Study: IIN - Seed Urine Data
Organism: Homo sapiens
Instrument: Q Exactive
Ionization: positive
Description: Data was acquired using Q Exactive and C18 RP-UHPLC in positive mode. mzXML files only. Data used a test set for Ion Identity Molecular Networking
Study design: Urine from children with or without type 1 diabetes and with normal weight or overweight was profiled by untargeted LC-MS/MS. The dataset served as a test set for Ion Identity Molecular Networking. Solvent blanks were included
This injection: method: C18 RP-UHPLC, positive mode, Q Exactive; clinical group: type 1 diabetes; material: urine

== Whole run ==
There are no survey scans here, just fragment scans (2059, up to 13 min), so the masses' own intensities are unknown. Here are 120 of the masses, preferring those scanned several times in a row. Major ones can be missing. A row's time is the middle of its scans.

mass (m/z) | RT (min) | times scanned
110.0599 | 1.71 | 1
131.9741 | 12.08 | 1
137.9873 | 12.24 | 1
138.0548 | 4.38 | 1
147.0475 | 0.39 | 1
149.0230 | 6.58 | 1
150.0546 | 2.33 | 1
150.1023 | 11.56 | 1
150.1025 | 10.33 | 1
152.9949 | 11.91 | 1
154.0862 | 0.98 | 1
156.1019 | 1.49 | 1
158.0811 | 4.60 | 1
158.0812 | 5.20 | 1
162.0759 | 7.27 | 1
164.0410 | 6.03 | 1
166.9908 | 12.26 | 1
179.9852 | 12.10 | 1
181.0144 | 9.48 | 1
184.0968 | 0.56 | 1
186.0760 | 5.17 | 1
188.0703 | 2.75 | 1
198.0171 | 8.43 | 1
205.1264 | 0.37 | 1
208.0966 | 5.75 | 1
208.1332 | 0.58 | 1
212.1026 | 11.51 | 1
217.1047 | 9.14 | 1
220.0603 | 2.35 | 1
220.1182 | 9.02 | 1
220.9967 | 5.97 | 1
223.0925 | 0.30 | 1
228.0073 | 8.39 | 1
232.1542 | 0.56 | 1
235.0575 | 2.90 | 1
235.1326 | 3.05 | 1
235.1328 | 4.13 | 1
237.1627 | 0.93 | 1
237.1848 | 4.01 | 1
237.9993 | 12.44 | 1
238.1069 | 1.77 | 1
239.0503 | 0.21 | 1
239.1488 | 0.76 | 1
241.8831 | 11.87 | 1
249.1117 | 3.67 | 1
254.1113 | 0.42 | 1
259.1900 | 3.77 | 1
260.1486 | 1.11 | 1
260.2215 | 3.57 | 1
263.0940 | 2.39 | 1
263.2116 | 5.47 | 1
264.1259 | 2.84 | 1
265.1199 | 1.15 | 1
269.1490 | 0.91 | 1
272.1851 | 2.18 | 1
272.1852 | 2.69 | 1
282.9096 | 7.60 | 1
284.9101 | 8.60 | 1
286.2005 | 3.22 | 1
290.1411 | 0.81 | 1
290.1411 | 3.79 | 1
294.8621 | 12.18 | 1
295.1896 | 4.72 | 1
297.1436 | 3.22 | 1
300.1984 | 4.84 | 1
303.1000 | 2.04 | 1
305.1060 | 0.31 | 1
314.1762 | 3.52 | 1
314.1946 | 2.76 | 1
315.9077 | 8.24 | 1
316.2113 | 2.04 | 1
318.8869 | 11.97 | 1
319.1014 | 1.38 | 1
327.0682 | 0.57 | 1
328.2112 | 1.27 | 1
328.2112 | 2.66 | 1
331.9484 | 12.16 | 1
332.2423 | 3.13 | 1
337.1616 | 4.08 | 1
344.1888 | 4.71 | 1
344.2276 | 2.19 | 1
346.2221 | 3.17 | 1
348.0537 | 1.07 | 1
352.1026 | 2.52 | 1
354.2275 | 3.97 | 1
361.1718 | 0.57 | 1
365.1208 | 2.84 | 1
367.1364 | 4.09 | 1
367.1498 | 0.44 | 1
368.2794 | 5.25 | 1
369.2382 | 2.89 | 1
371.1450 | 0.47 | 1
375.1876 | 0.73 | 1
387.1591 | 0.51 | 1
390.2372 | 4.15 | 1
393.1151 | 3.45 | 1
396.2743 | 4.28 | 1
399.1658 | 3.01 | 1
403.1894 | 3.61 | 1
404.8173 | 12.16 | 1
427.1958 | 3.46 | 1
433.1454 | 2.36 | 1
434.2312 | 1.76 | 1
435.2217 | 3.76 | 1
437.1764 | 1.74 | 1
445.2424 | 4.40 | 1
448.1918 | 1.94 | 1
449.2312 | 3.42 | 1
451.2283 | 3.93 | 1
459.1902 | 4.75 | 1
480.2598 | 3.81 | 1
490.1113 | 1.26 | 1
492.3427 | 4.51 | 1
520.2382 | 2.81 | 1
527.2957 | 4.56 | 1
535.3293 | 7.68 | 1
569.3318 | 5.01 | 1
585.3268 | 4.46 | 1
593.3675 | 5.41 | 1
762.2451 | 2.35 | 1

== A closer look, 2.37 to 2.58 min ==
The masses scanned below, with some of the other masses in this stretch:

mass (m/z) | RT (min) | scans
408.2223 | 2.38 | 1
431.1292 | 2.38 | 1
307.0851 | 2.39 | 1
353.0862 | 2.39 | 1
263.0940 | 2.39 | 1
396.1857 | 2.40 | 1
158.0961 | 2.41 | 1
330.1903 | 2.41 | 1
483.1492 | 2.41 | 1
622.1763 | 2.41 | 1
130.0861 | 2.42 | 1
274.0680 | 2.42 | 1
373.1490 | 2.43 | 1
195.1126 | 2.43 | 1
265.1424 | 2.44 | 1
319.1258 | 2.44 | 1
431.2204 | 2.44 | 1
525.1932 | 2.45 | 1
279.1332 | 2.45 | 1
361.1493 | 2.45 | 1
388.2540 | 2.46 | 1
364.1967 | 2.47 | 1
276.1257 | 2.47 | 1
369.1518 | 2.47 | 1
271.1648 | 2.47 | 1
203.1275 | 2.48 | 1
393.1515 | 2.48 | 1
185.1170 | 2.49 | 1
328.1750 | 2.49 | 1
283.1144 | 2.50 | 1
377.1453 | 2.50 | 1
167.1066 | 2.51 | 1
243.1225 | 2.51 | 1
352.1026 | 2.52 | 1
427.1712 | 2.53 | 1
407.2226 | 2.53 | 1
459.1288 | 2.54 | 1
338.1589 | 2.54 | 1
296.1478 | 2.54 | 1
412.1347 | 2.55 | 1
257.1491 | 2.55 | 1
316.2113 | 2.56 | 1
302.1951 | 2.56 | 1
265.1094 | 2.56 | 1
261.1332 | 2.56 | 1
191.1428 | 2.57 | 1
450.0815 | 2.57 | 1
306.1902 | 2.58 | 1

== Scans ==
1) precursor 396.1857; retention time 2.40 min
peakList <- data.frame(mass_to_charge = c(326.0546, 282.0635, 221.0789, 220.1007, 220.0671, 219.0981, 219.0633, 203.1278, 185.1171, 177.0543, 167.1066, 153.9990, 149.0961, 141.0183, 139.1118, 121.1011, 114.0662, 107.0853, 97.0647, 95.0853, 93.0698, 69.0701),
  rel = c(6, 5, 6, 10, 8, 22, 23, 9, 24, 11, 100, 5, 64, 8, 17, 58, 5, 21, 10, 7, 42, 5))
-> Ion C16H30NO10+, likely [M+NH4]+ of C16H26O10; structure open.
Annotated peaks:
  203.1278 C10H19O4+
  185.1171 C10H17O3+
  177.0543 C10H9O3+
  167.1066 C10H15O2+
  153.9990 C2H4NO7+
  149.0961 C10H13O+
  141.0183 C6H5O4+
  139.1118 C9H15O+
  121.1011 C9H13+
  107.0853 C8H11+
  97.0647 C6H9O+
  95.0853 C7H11+
  93.0698 C7H9+
  69.0701 C5H9+

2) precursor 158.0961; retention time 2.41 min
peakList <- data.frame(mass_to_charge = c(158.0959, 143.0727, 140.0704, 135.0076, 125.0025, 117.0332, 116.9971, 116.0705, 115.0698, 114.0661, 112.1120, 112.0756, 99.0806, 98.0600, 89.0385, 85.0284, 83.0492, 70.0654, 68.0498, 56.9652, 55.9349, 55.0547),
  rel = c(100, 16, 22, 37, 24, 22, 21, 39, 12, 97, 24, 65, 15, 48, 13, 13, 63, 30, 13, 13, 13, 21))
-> Best ion formula, uncertain: C11H12N+. The call may need more than this one scan. Much of the strong signal is not assigned to this ion.

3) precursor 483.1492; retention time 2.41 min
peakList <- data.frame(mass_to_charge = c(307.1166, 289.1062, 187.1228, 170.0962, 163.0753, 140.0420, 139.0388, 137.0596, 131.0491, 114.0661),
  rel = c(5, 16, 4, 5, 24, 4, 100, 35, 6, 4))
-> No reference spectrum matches. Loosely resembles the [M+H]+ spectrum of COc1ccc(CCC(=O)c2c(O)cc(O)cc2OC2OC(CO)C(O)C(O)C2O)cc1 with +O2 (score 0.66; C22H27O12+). No formula scored well. Small ions: 139.0388 C7H7O3+.

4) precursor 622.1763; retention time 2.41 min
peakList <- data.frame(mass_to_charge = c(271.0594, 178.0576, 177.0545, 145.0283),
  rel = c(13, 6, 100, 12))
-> Best ion formula, uncertain: C28H32NO15+.
Annotated peaks:
  271.0594 C15H11O5+
  177.0545 C10H9O3+
  145.0283 C9H5O2+

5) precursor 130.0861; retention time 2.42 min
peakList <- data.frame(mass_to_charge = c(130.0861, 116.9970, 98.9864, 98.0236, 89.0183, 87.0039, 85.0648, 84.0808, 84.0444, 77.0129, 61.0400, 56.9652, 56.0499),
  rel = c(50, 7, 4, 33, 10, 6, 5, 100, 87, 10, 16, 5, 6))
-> Ion C6H12NO2+, likely [M+H]+ of C6H11NO2; structure open.
Annotated peaks:
  130.0861 C6H12NO2+ precursor
  85.0648 C5H9O+ (CH3NO lost)
  84.0808 C5H10N+ (CH2O2 lost)
  84.0444 C4H6NO+ (C2H6O lost)
  56.0499 C3H6N+ (C3H6O2 lost)

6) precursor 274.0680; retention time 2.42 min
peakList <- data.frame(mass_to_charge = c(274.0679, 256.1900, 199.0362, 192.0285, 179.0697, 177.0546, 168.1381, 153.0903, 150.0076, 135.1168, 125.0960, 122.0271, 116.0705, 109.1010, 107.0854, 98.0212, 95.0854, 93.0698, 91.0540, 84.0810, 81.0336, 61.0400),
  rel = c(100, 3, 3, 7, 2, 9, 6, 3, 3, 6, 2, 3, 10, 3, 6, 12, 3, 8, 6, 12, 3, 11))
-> Ion C12H13NNaO5+, likely [M+Na]+ of C12H13NO5; structure open. A better scan would help confirm this.
Annotated peaks:
  274.0679 C12H13NNaO5+ precursor
  199.0362 C10H8NaO3+ (C2H5NO2 lost)
  192.0285 C9H6NO4+ (C3H7NaO lost)
  179.0697 C10H11O3+ (C2H2NNaO2 lost)
  177.0546 C10H9O3+ (C2H4NNaO2 lost)
  153.0903 C9H13O2+
  116.0705 C5H10NO2+
  107.0854 C8H11+
  98.0212 C2H5NNaO2+
  95.0854 C7H11+
  93.0698 C7H9+
  91.0540 C7H7+
  84.0810 C5H10N+
  81.0336 C5H5O+

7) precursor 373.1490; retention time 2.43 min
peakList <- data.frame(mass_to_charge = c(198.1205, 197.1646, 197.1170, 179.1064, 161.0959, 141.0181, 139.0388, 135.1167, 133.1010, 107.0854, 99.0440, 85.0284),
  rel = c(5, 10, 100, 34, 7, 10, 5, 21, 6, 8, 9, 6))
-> Ion C17H25O9+, likely [M+H]+ of C17H24O9; structure open.
Annotated peaks:
  197.1170 C11H17O3+
  179.1064 C11H15O2+
  161.0959 C11H13O+
  141.0181 C6H5O4+
  139.0388 C7H7O3+
  135.1167 C10H15+
  133.1010 C10H13+
  107.0854 C8H11+
  99.0440 C5H7O2+
  85.0284 C4H5O2+
Chance of each structure for C17H24O9 [M+H]+:
  CC1(C)CC(OC2OC(C(=O)O)C(O)C(O)C2O)CC2(C)OC(=O)C=C12 (in silico) 0.18
  not listed 0.82

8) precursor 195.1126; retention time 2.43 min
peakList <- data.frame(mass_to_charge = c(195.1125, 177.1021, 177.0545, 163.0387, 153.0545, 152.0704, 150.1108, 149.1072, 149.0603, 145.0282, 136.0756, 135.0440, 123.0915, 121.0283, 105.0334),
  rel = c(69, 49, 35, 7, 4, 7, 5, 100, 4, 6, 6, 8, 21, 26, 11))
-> Ion C10H15N2O2+, likely [M+H]+ of C10H14N2O2; structure open.
Annotated peaks:
  195.1125 C10H15N2O2+ precursor
  177.1021 C10H13N2O+ (H2O lost)
  152.0704 C8H10NO2+ (C2H5N lost)
  149.1072 C9H13N2+ (CH2O2 lost)
  149.0603 C9H9O2+ (CH6N2 lost)
  136.0756 C8H10NO+ (C2H5NO lost)
  135.0440 C8H7O2+ (C2H8N2 lost)
  123.0915 C7H11N2+ (C3H4O2 lost)
  121.0283 C7H5O2+ (C3H10N2 lost)
  105.0334 C7H5O+ (C3H10N2O lost)

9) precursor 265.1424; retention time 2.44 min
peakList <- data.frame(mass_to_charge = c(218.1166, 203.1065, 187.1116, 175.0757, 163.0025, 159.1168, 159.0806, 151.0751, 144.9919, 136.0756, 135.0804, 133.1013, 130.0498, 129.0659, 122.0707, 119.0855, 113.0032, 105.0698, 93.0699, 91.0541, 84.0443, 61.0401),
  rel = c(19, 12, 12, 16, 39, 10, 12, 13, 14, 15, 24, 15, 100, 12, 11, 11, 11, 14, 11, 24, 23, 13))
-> Best ion formula, uncertain: C15H21O4+. A better scan would help confirm this. Much of the strong signal is not assigned to this ion.

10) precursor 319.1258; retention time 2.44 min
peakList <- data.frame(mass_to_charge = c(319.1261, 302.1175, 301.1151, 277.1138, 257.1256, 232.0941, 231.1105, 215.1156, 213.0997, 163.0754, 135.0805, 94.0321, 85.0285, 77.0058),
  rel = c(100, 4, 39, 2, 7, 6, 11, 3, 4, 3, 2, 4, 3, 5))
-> Ion C14H20N2NaO5+, likely [M+Na]+ of C14H20N2O5; structure open.
Annotated peaks:
  319.1261 C14H20N2NaO5+ precursor
  301.1151 C14H18N2NaO4+ (H2O lost)
  257.1256 C13H18N2NaO2+ (CH2O3 lost)
  232.0941 C11H15NNaO3+ (C3H5NO2 lost)
  231.1105 C11H16N2NaO2+ (C3H4O3 lost)
  215.1156 C11H16N2NaO+
  213.0997 C11H14N2NaO+
  163.0754 C10H11O2+
  135.0805 C9H11O+
  85.0285 C4H5O2+
Chance of each structure for C14H20N2O5 [M+Na]+:
  CC(=O)NC(CCCCn1c(C=O)ccc1CO)C(=O)O (in silico) 0.13
  CC=CC1CC(C(=O)O)N2C(=O)CC(O)C(NC(C)=O)C12 0.10
  not listed 0.77

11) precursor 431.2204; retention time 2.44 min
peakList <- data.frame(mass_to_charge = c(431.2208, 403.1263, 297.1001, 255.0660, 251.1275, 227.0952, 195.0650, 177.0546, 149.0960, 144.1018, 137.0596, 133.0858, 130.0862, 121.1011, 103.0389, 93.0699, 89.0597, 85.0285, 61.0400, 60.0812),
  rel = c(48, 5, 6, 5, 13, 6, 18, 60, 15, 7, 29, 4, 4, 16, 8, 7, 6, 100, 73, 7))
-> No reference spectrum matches. Formula candidates: C20H35N2O6S+ 0.18. Small ions: 149.0960 C10H13O+, 144.1018 C7H14NO2+, 121.1011 C9H13+, 103.0389 C4H7O3+, 93.0699 C7H9+, 89.0597 C4H9O2+, 85.0285 C4H5O2+, 60.0812 C3H10N+.

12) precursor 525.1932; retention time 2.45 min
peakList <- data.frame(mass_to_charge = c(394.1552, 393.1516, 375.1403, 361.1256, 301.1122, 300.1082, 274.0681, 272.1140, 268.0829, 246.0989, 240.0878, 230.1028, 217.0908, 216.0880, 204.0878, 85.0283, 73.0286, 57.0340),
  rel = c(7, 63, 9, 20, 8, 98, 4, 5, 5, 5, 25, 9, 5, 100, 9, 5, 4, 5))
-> [M+H]+ of C21H28N6O10; best candidate, uncertain: COC(=O)NC(C(=O)OC)C(O)Cc1c(C)nc2n(C)c3c(ncn3C3OC(CO)C(O)C3O)c(=O)n12. Likely class: Purine nucleosides.
Annotated peaks:
  393.1516 C16H21N6O6+
  268.0829 C13H10N5O2+
  246.0989 C11H12N5O2+
  216.0880 C10H10N5O+
  204.0878 C9H10N5O+
  85.0283 C4H5O2+
  73.0286 C3H5O2+
  57.0340 C3H5O+
Chance of each structure for C21H28N6O10 [M+H]+:
  COC(=O)NC(C(=O)OC)C(O)Cc1c(C)nc2n(C)c3c(ncn3C3OC(CO)C(O)C3O)c(=O)n12 0.59
  not listed 0.41

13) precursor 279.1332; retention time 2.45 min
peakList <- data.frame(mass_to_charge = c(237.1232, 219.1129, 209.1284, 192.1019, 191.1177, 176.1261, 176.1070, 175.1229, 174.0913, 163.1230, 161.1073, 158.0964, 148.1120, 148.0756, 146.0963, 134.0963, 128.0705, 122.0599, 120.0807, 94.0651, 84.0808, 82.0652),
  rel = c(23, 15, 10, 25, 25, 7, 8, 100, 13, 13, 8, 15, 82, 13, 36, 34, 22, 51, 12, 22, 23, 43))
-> Best ion formula, uncertain: C14H19N2O4+.
Annotated peaks:
  237.1232 C12H17N2O3+ (C2H2O lost)
  219.1129 C12H15N2O2+ (C2H4O2 lost)
  209.1284 C11H17N2O2+ (C3H2O2 lost)
  192.1019 C11H14NO2+ (C3H5NO2 lost)
  191.1177 C11H15N2O+ (C3H4O3 lost)
  176.1070 C11H14NO+
  175.1229 C11H15N2+
  174.0913 C11H12NO+
  163.1230 C10H15N2+
  161.1073 C10H13N2+
  158.0964 C11H12N+
  148.1120 C10H14N+
  148.0756 C9H10NO+
  146.0963 C10H12N+
  134.0963 C9H12N+
  128.0705 C6H10NO2+
  122.0599 C7H8NO+
  120.0807 C8H10N+
  94.0651 C6H8N+
  84.0808 C5H10N+
  82.0652 C5H8N+

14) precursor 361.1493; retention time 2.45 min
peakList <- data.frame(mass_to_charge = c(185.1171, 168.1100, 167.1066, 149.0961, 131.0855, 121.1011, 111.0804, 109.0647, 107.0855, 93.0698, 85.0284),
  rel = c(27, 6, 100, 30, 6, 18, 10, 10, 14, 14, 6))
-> Comes out with scan 1, and together they fit one molecule, C16H26O10, as [M+NH4]+ there and [M+H-H2O]+ here. That would make the ion C16H25O9+.
Annotated peaks:
  185.1171 C10H17O3+
  167.1066 C10H15O2+
  149.0961 C10H13O+
  131.0855 C10H11+
  121.1011 C9H13+
  111.0804 C7H11O+
  109.0647 C7H9O+
  107.0855 C8H11+
  93.0698 C7H9+
  85.0284 C4H5O2+

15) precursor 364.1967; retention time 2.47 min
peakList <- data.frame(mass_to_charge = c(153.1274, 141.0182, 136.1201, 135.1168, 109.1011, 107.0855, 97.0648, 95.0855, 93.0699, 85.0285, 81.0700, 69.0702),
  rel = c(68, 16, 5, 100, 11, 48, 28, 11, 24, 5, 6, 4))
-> Level 3: related to the [M+NH4]+ ion of 2-(hydroxymethyl)-6-[4-(hydroxymethyl)-1-propan-2-ylcyclohex-3-en-1-yl]oxyoxane-3,4,5-triol, CC(C)C1(OC2OC(CO)C(O)C(O)C2O)CC=C(CO)CC1, with +O -H2 (+13.9793 Da). 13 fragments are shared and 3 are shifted. Likely C16H26O8, observed as [M+NH4]+. Probably CH2 oxidized to a carbonyl; the site is not known. The scaffold is a hypothesis.
Annotated peaks:
  153.1274 C10H17O+
  141.0182 C6H5O4+
  135.1168 C10H15+
  109.1011 C8H13+
  107.0855 C8H11+
  97.0648 C6H9O+
  95.0855 C7H11+
  93.0699 C7H9+
  85.0285 C4H5O2+
  81.0700 C6H9+

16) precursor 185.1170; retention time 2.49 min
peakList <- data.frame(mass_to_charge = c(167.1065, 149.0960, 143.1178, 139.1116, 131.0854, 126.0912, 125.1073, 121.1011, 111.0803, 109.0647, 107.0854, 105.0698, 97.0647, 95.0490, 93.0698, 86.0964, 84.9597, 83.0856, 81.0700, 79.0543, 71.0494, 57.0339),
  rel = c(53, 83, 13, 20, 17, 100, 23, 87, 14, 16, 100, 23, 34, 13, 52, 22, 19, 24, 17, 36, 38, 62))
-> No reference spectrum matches. No formula scored well. Mass differences fit H2O to 167.1065, 2 H2O to 149.0960, CH2O2 to 139.1116, CH2O2 + H2O to 121.1011. Small ions: 143.1178 C7H15N2O+, 126.0912 C7H12NO+, 125.1073 C7H13N2+, 121.1011 C9H13+, 109.0647 C7H9O+, 107.0854 C8H11+, 97.0647 C6H9O+, 95.0490 C6H7O+, 93.0698 C7H9+, 83.0856 C6H11+, 81.0700 C6H9+, 79.0543 C6H7+, 71.0494 C4H7O+, 57.0339 C3H5O+.

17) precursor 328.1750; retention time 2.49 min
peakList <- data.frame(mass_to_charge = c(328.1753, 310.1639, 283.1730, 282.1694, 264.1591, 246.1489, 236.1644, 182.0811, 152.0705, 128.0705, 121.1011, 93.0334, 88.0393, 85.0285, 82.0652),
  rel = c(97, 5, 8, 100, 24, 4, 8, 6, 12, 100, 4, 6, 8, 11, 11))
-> Ion C16H26NO6+, likely [M+H]+ of C16H25NO6; structure open. Likely class: Carboxylic acids and derivatives.
Annotated peaks:
  328.1753 C16H26NO6+ precursor
  310.1639 C16H24NO5+ (H2O lost)
  282.1694 C15H24NO4+ (CH2O2 lost)
  264.1591 C15H22NO3+ (CH2O2 + H2O lost)
  246.1489 C15H20NO2+
  236.1644 C14H22NO2+ (C2H4O4 lost)
  182.0811 C9H12NO3+
  152.0705 C8H10NO2+
  128.0705 C6H10NO2+
  121.1011 C9H13+
  93.0334 C6H5O+
  88.0393 C3H6NO2+
  85.0285 C4H5O2+
  82.0652 C5H8N+

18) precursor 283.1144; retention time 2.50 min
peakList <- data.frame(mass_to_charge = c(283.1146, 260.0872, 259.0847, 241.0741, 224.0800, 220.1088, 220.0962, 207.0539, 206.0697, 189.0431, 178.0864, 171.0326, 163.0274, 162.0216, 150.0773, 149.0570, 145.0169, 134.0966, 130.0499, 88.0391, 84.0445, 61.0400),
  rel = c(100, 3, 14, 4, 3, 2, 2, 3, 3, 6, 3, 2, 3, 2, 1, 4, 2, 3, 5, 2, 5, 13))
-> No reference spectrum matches. No formula scored well. Small ions: 150.0773 C6H8N5+, 130.0499 C5H8NO3+, 88.0391 C3H6NO2+, 84.0445 C4H6NO+.

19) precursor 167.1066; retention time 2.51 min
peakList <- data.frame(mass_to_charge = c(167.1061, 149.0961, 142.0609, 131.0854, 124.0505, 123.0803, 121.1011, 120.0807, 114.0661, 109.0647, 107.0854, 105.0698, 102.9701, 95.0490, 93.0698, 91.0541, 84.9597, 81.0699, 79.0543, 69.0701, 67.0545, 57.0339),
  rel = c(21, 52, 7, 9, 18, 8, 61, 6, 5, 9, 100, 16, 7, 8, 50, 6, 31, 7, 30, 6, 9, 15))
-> Composition C10H15O2+; not identified further.
Annotated peaks:
  167.1061 C10H15O2+ precursor
  149.0961 C10H13O+ (H2O lost)
  131.0854 C10H11+ (2 H2O lost)
  123.0803 C8H11O+ (C2H4O lost)
  121.1011 C9H13+ (CH2O2 lost)
  109.0647 C7H9O+ (C3H6O lost)
  107.0854 C8H11+ (C2H4O2 lost)
  105.0698 C8H9+ (C2H6O2 lost)
  95.0490 C6H7O+ (C4H8O lost)
  93.0698 C7H9+ (C3H6O2 lost)
  91.0541 C7H7+ (C3H8O2 lost)
  81.0699 C6H9+ (C4H6O2 lost)
  79.0543 C6H7+ (C4H8O2 lost)
  69.0701 C5H9+ (C5H6O2 lost)
  67.0545 C5H7+
  57.0339 C3H5O+

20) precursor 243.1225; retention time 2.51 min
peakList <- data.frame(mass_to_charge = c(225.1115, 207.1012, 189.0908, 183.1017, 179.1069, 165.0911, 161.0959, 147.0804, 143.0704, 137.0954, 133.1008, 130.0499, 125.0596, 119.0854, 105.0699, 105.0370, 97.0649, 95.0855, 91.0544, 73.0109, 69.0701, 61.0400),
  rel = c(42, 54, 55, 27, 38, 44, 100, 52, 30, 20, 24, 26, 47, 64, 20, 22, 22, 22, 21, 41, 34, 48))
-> Precursor ion composition C12H19O5+; no structure assigned.
Annotated peaks:
  225.1115 C12H17O4+ (H2O lost)
  207.1012 C12H15O3+ (2 H2O lost)
  189.0908 C12H13O2+ (3 H2O lost)
  183.1017 C10H15O3+ (C2H4O2 lost)
  179.1069 C11H15O2+ (CH2O2 + H2O lost)
  165.0911 C10H13O2+ (C2H6O3 lost)
  161.0959 C11H13O+
  147.0804 C10H11O+
  143.0704 C7H11O3+
  137.0954 C9H13O+
  133.1008 C10H13+
  125.0596 C7H9O2+
  119.0854 C9H11+
  105.0699 C8H9+
  97.0649 C6H9O+
  95.0855 C7H11+
  91.0544 C7H7+
  69.0701 C5H9+

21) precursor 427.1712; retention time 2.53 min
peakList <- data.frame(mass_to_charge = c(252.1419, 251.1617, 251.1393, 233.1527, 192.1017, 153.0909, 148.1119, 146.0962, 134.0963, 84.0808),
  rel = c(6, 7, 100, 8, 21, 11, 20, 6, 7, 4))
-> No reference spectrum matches. Formula candidates: C19H27N2O9+ 0.36. Mass differences fit C6H8O6 to 251.1393. Small ions: 148.1119 C10H14N+, 146.0962 C10H12N+, 134.0963 C9H12N+.

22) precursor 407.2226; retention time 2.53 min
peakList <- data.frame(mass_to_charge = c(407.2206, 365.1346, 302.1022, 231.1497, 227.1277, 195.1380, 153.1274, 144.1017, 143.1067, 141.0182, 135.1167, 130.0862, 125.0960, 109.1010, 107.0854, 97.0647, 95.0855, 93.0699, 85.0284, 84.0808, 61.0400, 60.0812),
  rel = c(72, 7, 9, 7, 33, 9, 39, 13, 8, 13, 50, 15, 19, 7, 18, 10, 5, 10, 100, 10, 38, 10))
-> Ion C18H35N2O6S+, likely [M+H]+ of C18H34N2O6S; structure open. A better scan would help confirm this.
Annotated peaks:
  407.2206 C18H35N2O6S+ precursor
  227.1277 C12H19O4+
  195.1380 C12H19O2+
  153.1274 C10H17O+
  144.1017 C7H14NO2+
  143.1067 C8H15O2+
  141.0182 C6H5O4+
  135.1167 C10H15+
  130.0862 C6H12NO2+
  125.0960 C8H13O+
  109.1010 C8H13+
  107.0854 C8H11+
  97.0647 C6H9O+
  95.0855 C7H11+
  93.0699 C7H9+
  85.0284 C4H5O2+
  84.0808 C5H10N+
  60.0812 C3H10N+
Chance of each structure for C18H34N2O6S [M+H]+:
  CCCCCC(CC(=O)OC(CC(=O)[O-])C[N+](C)(C)C)SCC(N)C(=O)O (in silico) 0.13
  not listed 0.87

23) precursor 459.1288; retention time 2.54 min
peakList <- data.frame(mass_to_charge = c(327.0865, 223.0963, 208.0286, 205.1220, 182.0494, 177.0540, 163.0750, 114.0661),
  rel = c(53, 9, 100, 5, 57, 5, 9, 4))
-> Likely CSc1nc(NC(=O)NC(C(=O)O)C(C)O)c2ncn(C3OC(CO)C(O)C3O)c2n1 (C16H22N6O8S, [M+H]+). Likely class: Purine nucleosides.
Annotated peaks:
  327.0865 C11H15N6O4S+ (piece *n1cnc2c(NC(=O)NC(C(=O)O)C(C)O)nc(SC)nc21)
  208.0286 C7H6N5OS+
  182.0494 C6H8N5S+
  177.0540 C10H9O3+
  114.0661 C4H8N3O+
Chance of each structure for C16H22N6O8S [M+H]+:
  CSc1nc(NC(=O)NC(C(=O)O)C(C)O)c2ncn(C3OC(CO)C(O)C3O)c2n1 0.73
  not listed 0.27

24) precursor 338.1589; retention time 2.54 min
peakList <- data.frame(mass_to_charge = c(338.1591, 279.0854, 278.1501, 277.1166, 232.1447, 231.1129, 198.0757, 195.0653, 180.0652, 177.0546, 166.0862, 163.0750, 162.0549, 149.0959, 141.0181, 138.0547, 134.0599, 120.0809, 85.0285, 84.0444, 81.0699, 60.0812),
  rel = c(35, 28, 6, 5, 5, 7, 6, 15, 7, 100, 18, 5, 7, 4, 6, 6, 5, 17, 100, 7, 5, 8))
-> Ion C17H24NO6+, likely [M+H]+ of C17H23NO6; structure open.
Annotated peaks:
  338.1591 C17H24NO6+ precursor
  279.0854 C14H15O6+ (C3H9N lost)
  198.0757 C9H12NO4+
  195.0653 C10H11O4+
  180.0652 C9H10NO3+
  177.0546 C10H9O3+
  166.0862 C9H12NO2+
  163.0750 C10H11O2+
  162.0549 C9H8NO2+
  149.0959 C10H13O+
  141.0181 C6H5O4+
  138.0547 C7H8NO2+
  134.0599 C8H8NO+
  120.0809 C8H10N+
  85.0285 C4H5O2+
  84.0444 C4H6NO+
  81.0699 C6H9+
  60.0812 C3H10N+
Chance of each structure for C17H23NO6 [M+H]+:
  COc1ccc(C=CC(=O)OC(CC(=O)[O-])C[N+](C)(C)C)cc1O (in silico) 0.07
  COc1cc(C=CC(=O)OC(CC(=O)[O-])C[N+](C)(C)C)ccc1O (in silico) 0.06
  not listed 0.87

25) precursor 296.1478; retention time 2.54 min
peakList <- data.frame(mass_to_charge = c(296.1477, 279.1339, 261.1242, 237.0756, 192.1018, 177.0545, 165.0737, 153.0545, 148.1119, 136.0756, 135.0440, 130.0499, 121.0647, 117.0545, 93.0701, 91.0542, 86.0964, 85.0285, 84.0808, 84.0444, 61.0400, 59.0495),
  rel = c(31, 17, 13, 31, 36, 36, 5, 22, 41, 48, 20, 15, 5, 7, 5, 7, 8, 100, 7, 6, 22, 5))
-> Best ion formula, uncertain: C15H22NO5+. A better scan would help confirm this.
Annotated peaks:
  296.1477 C15H22NO5+ precursor
  237.0756 C12H13O5+ (C3H9N lost)
  192.1018 C11H14NO2+
  177.0545 C10H9O3+
  153.0545 C8H9O3+
  148.1119 C10H14N+
  136.0756 C8H10NO+
  135.0440 C8H7O2+
  130.0499 C5H8NO3+
  121.0647 C8H9O+
  117.0545 C5H9O3+
  93.0701 C7H9+
  91.0542 C7H7+
  86.0964 C5H12N+
  85.0285 C4H5O2+
  84.0808 C5H10N+
  84.0444 C4H6NO+
  59.0495 C3H7O+

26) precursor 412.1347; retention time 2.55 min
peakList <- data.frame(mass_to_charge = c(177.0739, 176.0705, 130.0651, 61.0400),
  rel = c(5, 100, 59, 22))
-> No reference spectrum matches. Formula candidates: C17H22N3O9+ 0.84; C18H26N3O4S2+ 0.12. If right, neutral C17H21N3O9, [M+H]+. Assuming C17H22N3O9+: peaks explained: 176.0705 C10H10NO2+, 130.0651 C9H8N+.

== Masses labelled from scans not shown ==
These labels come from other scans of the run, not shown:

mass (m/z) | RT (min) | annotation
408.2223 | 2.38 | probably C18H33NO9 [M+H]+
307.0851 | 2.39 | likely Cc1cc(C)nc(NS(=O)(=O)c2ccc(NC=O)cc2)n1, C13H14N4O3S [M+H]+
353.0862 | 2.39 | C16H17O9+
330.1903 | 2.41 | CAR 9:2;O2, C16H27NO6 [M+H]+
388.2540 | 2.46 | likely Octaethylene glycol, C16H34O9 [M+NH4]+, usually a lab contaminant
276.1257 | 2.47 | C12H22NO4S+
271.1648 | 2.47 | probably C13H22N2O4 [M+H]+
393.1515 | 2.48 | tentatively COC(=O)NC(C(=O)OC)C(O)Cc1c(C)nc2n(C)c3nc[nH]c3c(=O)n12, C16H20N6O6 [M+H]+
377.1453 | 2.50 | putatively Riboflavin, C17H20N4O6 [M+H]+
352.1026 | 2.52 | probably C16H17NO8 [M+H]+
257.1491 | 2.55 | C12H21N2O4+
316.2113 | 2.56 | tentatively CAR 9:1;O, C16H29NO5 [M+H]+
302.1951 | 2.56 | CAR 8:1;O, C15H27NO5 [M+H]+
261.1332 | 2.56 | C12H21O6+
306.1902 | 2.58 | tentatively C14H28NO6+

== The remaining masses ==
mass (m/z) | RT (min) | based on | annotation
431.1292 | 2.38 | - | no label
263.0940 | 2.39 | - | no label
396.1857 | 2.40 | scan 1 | probably C16H26O10 [M+NH4]+
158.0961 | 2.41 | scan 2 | tentatively C11H12N+ (the spectrum may be mixed)
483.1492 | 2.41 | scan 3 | no label
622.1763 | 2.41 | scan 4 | tentatively C28H32NO15+
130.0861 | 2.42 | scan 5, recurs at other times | probably C6H11NO2 [M+H]+ (perhaps background, or a peak's tail)
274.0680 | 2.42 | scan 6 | probably C12H13NO5 [M+Na]+
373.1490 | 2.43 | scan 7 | probably C17H24O9 [M+H]+
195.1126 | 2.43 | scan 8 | probably C10H14N2O2 [M+H]+
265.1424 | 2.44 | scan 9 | tentatively C15H21O4+ (the spectrum may be mixed)
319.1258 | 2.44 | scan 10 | probably C14H20N2O5 [M+Na]+
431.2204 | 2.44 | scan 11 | no label
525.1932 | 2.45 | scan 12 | tentatively COC(=O)NC(C(=O)OC)C(O)Cc1c(C)nc2n(C)c3c(ncn3C3OC(CO)C(O)C3O)c(=O)n12, C21H28N6O10 [M+H]+
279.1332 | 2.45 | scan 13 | tentatively C14H19N2O4+
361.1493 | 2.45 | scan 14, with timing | probably [M+H-H2O]+ of the molecule that gives 396.1857 (C16H26O10)
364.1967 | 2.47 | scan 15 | probably C16H26O8 [M+NH4]+
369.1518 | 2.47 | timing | probably [M+Na]+ of the molecule that gives 364.1967 (C16H26O8)
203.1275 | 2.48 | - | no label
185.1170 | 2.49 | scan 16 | no label
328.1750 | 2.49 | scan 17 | probably C16H25NO6 [M+H]+
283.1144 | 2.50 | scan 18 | no label
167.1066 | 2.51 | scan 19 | C10H15O2+
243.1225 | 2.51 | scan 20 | C12H19O5+
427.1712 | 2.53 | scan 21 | no label
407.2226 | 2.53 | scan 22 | probably C18H34N2O6S [M+H]+
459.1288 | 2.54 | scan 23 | likely CSc1nc(NC(=O)NC(C(=O)O)C(C)O)c2ncn(C3OC(CO)C(O)C3O)c2n1, C16H22N6O8S [M+H]+
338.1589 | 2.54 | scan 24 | probably C17H23NO6 [M+H]+
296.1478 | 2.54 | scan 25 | tentatively C15H22NO5+
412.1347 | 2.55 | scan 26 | no label
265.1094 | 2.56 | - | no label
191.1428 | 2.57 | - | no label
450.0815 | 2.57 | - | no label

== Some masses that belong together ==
- At 2.40 min, 2 masses probably come from one molecule, C16H26O10: 396.1857 [M+NH4]+ and 361.1493 [M+H-H2O]+.
- At 2.47 min, 2 masses probably come from one molecule, C16H26O8: 364.1967 [M+NH4]+ and 369.1518 [M+Na]+.